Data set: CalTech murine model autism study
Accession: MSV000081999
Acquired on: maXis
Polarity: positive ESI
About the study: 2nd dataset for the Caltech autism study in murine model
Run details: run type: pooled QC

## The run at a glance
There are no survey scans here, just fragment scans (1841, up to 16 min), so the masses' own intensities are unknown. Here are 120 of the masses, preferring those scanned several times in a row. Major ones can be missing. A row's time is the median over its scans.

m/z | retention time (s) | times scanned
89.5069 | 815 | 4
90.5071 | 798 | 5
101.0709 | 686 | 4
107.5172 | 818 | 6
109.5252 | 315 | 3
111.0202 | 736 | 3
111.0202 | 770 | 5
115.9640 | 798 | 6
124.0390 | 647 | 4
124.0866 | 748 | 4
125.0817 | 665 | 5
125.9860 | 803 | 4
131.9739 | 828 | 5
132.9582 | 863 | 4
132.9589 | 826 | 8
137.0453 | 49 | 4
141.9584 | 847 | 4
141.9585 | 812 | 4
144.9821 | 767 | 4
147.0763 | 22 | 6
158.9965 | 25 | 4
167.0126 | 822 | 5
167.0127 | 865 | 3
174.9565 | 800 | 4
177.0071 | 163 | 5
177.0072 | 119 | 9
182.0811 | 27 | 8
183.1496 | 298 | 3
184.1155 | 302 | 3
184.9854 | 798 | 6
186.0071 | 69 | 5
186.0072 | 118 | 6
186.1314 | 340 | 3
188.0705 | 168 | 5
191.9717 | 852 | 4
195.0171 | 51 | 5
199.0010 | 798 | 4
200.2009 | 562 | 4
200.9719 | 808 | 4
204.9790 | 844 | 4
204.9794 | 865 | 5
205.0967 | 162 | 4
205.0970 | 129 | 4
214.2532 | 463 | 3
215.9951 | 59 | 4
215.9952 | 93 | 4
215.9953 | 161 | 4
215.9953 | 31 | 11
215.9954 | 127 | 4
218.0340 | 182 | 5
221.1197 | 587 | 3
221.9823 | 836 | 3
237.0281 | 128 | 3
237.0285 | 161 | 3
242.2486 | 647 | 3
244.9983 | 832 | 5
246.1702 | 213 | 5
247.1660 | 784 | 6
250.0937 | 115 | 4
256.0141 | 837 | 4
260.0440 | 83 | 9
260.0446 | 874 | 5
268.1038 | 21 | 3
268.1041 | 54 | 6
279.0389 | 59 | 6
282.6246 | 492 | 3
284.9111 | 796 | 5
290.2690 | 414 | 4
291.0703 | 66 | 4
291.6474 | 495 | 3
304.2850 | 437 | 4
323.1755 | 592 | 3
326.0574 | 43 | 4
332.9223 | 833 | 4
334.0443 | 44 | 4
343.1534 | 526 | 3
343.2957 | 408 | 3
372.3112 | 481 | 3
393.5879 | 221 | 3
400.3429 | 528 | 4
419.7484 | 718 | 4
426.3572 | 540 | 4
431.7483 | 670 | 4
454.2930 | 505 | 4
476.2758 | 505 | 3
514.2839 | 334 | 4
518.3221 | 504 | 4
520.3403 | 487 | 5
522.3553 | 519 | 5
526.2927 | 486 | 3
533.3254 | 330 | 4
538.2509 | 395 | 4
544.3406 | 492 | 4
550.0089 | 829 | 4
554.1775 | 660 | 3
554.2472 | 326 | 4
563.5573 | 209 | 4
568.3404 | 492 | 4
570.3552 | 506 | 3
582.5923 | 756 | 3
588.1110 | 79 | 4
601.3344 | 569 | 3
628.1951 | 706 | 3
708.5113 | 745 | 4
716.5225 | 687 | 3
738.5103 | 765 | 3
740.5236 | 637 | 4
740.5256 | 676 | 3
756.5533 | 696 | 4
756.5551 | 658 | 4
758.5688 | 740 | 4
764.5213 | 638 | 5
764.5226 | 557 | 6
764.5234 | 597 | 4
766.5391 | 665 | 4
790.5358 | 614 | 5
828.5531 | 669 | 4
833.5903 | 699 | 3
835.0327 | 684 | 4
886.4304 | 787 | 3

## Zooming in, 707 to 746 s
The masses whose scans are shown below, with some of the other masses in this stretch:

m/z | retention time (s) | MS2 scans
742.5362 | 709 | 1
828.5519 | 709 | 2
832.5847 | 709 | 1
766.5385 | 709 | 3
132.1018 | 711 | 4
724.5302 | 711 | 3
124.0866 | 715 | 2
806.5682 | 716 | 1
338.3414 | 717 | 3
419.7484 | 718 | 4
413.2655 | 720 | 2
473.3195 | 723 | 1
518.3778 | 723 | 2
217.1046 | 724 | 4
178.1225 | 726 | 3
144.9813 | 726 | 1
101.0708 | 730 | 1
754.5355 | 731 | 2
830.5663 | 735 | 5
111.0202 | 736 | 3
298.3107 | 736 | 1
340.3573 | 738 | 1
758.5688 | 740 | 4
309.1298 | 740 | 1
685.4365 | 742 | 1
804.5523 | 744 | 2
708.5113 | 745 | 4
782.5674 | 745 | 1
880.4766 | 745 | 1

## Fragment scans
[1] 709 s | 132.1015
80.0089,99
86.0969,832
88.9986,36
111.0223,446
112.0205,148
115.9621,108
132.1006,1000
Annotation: [M+H]+ of C6H13NO2; a weak lead is Leucine, CC(C)CC(N)C(=O)O or something close to it. Confidence 0.55. Likely class: Carboxylic acids and derivatives. This scan alone may not settle the call.
Peaks:
132.1006 = precursor
86.0969 = C5H12N+

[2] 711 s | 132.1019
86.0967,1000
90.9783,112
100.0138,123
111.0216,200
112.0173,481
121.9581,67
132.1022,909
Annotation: [M+H]+ of C6H13NO2; a weak lead is Leucine, CC(C)CC(N)C(=O)O or something close to it. Confidence 0.57. Likely class: Carboxylic acids and derivatives. This scan alone may not settle the call.
Peaks:
132.1022 = precursor
86.0967 = C5H12N+

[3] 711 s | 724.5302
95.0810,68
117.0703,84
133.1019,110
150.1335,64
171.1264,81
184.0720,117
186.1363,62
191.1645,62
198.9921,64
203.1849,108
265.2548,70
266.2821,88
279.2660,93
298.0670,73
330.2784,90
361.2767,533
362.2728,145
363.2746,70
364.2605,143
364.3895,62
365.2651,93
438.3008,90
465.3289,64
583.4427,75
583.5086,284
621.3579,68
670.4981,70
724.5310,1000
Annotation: Tentative composition C41H75NO7P+. Confidence 0.83. Likely class: Glycerophospholipids.
Peaks:
724.5310 = precursor
670.4981 = C41H69NO4P+
583.5086 = C39H67O3+
365.2651 = C22H37O4+
330.2784 = C22H36NO+
279.2660 = C19H35O+
266.2821 = C18H36N+
191.1645 = C10H23O3+
184.0720 = C5H15NO4P+
133.1019 = C10H13+
117.0703 = C9H9+

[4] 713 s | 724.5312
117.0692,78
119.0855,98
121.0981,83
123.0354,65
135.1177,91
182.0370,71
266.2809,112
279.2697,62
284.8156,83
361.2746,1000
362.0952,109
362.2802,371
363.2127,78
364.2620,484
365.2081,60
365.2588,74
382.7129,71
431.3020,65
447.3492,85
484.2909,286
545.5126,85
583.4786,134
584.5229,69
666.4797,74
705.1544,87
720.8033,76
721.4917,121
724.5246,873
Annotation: Tentative composition C41H75NO7P+. Confidence 0.82. Likely class: Glycerophospholipids.
Peaks:
724.5246 = precursor
666.4797 = C38H69NO6P+
447.3492 = C28H47O4+
363.2127 = C28H27+
361.2746 = C23H37O3+
279.2697 = C19H35O+
135.1177 = C10H15+
119.0855 = C9H11+
117.0692 = C9H9+

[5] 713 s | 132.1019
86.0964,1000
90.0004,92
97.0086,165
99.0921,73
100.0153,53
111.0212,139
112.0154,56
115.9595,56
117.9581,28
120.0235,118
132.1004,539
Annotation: [M+H]+ of C6H13NO2; a weak lead is Leucine, CC(C)CC(N)C(=O)O or something close to it. Confidence 0.58. Likely class: Carboxylic acids and derivatives. This scan alone may not settle the call.
Peaks:
132.1004 = precursor
86.0964 = C5H12N+

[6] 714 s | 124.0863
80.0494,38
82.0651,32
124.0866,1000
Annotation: Likely formula C6H9N3 ([M+H]+, ion C6H10N3+). This scan alone may not settle the call. Confidence 0.83.
Possible structures for C6H9N3 [M+H]+ (probability):
2-amino-4,6-dimethylpyrimidine, Cc1cc(C)nc(N)n1, p=0.30
2,5-dimethylpyrimidin-4-amine, Cc1ncc(C)c(N)n1, p=0.23
3,3'-Iminobispropanenitrile, N#CCCNCCC#N, p=0.03
none of these, p=0.44
Peaks:
124.0866 = precursor
82.0651 = C5H8N+
80.0494 = C5H6N+

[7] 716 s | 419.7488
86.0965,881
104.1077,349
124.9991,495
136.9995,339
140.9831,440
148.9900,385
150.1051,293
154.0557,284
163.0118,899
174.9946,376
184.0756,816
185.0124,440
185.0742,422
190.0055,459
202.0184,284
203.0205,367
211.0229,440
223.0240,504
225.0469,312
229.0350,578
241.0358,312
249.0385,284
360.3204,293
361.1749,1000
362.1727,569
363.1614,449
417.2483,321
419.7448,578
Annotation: No formula scored well. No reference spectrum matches.

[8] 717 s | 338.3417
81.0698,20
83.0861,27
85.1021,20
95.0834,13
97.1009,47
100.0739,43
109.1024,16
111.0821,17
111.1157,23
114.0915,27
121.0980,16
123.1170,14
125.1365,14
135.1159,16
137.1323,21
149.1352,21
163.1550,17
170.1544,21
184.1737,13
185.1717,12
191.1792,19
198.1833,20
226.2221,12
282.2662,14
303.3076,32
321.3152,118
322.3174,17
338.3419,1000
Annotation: Probably FA 22:1 amide, C22H43NO, as [M+H]+. Confidence 0.77.
Peaks:
338.3419 = precursor
321.3152 = C22H41O+
198.1833 = C12H24NO+
170.1544 = C10H20NO+
137.1323 = C10H17+
135.1159 = C10H15+
123.1170 = C9H15+
114.0915 = C6H12NO+
111.1157 = C8H15+
97.1009 = C7H13+
85.1021 = C6H13+
83.0861 = C6H11+
81.0698 = C6H9+

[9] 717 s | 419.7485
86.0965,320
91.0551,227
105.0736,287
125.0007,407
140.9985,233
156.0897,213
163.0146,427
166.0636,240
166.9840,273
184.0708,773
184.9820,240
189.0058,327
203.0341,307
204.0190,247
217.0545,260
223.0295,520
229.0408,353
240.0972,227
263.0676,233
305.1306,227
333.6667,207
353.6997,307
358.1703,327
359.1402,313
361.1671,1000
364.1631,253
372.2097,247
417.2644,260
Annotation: No formula scored well. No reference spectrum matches.

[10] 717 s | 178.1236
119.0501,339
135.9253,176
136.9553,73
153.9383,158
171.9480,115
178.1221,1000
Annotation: Tentative composition C11H16NO+. This scan alone may not settle the call.

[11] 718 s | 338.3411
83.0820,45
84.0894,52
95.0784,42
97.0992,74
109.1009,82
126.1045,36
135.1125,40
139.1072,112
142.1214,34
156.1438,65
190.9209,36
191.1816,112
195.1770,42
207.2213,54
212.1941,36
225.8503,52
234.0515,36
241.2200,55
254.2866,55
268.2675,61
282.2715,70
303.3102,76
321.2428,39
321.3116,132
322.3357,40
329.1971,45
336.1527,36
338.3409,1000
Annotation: Tentative composition C22H44NO+.

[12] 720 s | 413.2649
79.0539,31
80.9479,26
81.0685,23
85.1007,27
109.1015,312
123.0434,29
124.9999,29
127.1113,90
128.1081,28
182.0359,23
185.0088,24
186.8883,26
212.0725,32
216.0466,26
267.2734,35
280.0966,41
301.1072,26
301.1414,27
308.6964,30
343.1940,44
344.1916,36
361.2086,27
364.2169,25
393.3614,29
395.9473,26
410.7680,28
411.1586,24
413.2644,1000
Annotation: Tentative composition C24H38NaO4+. Confidence 0.84. Likely class: Benzene and substituted derivatives. This scan alone may not settle the call.
Possible structures for C24H38O4 [M+Na]+ (probability):
Diisooctyl phthalate, CC(C)CCCCCOC(=O)c1ccccc1C(=O)OCCCCCC(C)C, p=0.11
Dioctyl Phthalate, CCCCCCCCOC(=O)c1ccccc1C(=O)OCCCCCCCC, p=0.09
CCCCCCC(C)OC(=O)c1ccccc1C(=O)OC(C)CCCCCC, p=0.03
none of these, p=0.77
Peaks:
413.2644 = precursor
301.1414 = C16H22NaO4+
127.1113 = C8H15O+
123.0434 = C7H7O2+
109.1015 = C8H13+
85.1007 = C6H13+
79.0539 = C6H7+

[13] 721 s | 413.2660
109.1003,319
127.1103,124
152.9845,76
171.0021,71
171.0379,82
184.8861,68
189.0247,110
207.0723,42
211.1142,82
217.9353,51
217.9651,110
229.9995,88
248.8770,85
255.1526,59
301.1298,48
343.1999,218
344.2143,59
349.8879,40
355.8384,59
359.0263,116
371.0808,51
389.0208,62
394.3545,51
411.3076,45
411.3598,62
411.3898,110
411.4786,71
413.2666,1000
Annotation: Tentative composition C24H38NaO4+. This scan alone may not settle the call.

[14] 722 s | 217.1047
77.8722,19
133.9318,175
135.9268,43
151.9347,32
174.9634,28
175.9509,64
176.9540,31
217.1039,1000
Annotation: Reads as inorganic or metal-containing ion. This scan alone may not settle the call. Confidence 0.78.

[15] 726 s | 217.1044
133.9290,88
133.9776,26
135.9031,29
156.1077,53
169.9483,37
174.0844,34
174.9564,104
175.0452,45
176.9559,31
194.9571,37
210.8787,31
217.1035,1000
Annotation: Reads as inorganic or metal-containing ion. This scan alone may not settle the call. Confidence 0.77.

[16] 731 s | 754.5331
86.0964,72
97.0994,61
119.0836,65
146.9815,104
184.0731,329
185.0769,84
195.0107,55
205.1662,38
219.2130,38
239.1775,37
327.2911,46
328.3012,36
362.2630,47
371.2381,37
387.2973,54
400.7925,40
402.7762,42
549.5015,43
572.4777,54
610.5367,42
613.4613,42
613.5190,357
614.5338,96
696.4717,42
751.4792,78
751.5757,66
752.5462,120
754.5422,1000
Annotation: Tentative composition C42H77NO8P+. Confidence 0.75. Likely class: Glycerophospholipids.
Peaks:
754.5422 = precursor
613.5190 = C40H69O4+
610.5367 = C37H72NO5+
371.2381 = C27H31O+
328.3012 = C23H38N+
184.0731 = C5H15NO4P+
86.0964 = C5H12N+

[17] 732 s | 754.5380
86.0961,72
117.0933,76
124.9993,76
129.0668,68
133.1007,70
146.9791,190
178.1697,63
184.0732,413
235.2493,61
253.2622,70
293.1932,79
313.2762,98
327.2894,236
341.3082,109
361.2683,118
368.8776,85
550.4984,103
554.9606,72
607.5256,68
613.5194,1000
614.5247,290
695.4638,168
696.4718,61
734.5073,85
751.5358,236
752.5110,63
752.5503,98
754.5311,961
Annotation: The ion is C42H77NO8P+. Confidence 0.94. Likely class: Glycerophospholipids.
Peaks:
754.5311 = precursor
695.4638 = C39H68O8P+
613.5194 = C40H69O4+
607.5256 = C38H71O5+
327.2894 = C20H39O3+
184.0732 = C5H15NO4P+
133.1007 = C10H13+
124.9993 = C2H6O4P+
86.0961 = C5H12N+

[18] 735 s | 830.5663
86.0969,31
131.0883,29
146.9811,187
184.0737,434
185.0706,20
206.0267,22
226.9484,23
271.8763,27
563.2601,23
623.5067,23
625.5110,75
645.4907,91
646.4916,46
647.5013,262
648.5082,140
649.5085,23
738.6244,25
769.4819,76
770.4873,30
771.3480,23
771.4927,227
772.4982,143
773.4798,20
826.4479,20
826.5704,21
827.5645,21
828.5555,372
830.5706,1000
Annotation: The ion is C46H82NNaO8P+. Confidence 0.94. Likely class: Glycerophospholipids.
Peaks:
830.5706 = precursor
771.4927 = C43H73NaO8P+
645.4907 = C43H65O4+
146.9811 = C2H5NaO4P+
86.0969 = C5H12N+

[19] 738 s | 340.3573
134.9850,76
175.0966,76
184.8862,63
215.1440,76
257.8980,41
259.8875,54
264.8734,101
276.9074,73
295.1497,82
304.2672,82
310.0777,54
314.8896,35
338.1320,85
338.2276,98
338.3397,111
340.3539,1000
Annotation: Tentative composition C22H46NO+.

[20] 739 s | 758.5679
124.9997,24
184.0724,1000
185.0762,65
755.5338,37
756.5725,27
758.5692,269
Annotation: PC 34:2, C42H80NO8P, [M+H]+; phosphatidylcholine by its class-specific fragments.
Peaks:
758.5692 = precursor
184.0724 = C5H15NO4P+

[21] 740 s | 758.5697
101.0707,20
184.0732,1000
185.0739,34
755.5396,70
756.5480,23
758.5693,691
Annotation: [M+H]+ of PC 34:2, C42H80NO8P (rule-based lipid annotation).
Peaks:
758.5693 = precursor
184.0732 = C5H15NO4P+

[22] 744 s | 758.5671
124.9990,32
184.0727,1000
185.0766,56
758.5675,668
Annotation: A weak lead: PC 34:2, C42H80NO8P, [M+H]+. Confidence 0.54.
Peaks:
758.5675 = precursor
184.0727 = C5H15NO4P+

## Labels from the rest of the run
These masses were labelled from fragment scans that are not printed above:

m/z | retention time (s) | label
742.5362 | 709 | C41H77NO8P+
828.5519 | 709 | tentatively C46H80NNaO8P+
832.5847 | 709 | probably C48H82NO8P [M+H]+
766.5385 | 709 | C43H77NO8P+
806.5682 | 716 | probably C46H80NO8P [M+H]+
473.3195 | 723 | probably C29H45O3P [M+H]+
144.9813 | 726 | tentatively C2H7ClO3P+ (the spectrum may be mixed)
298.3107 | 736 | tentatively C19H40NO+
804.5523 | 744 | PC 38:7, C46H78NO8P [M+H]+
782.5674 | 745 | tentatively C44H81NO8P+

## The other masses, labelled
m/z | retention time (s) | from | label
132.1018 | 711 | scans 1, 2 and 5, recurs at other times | tentatively Leucine or an isomer, C6H13NO2 [M+H]+ (perhaps background, or a peak's tail)
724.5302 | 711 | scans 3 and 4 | tentatively C41H75NO7P+
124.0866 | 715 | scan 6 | probably C6H9N3 [M+H]+
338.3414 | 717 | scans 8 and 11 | likely FA 22:1 amide, C22H43NO [M+H]+, usually a lab contaminant
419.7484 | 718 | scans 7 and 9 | unlabelled
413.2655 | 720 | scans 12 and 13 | tentatively C24H38NaO4+
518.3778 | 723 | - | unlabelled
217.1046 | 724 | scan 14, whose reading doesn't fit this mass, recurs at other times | unlabelled (perhaps background, or a peak's tail)
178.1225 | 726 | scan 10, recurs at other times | tentatively C11H16NO+ (perhaps background, or a peak's tail)
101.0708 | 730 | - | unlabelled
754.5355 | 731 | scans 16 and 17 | tentatively C42H77NO8P+
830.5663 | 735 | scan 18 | C46H82NNaO8P+
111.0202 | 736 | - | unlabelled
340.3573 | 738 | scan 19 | tentatively C22H46NO+
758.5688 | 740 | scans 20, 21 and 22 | PC 34:2, C42H80NO8P [M+H]+
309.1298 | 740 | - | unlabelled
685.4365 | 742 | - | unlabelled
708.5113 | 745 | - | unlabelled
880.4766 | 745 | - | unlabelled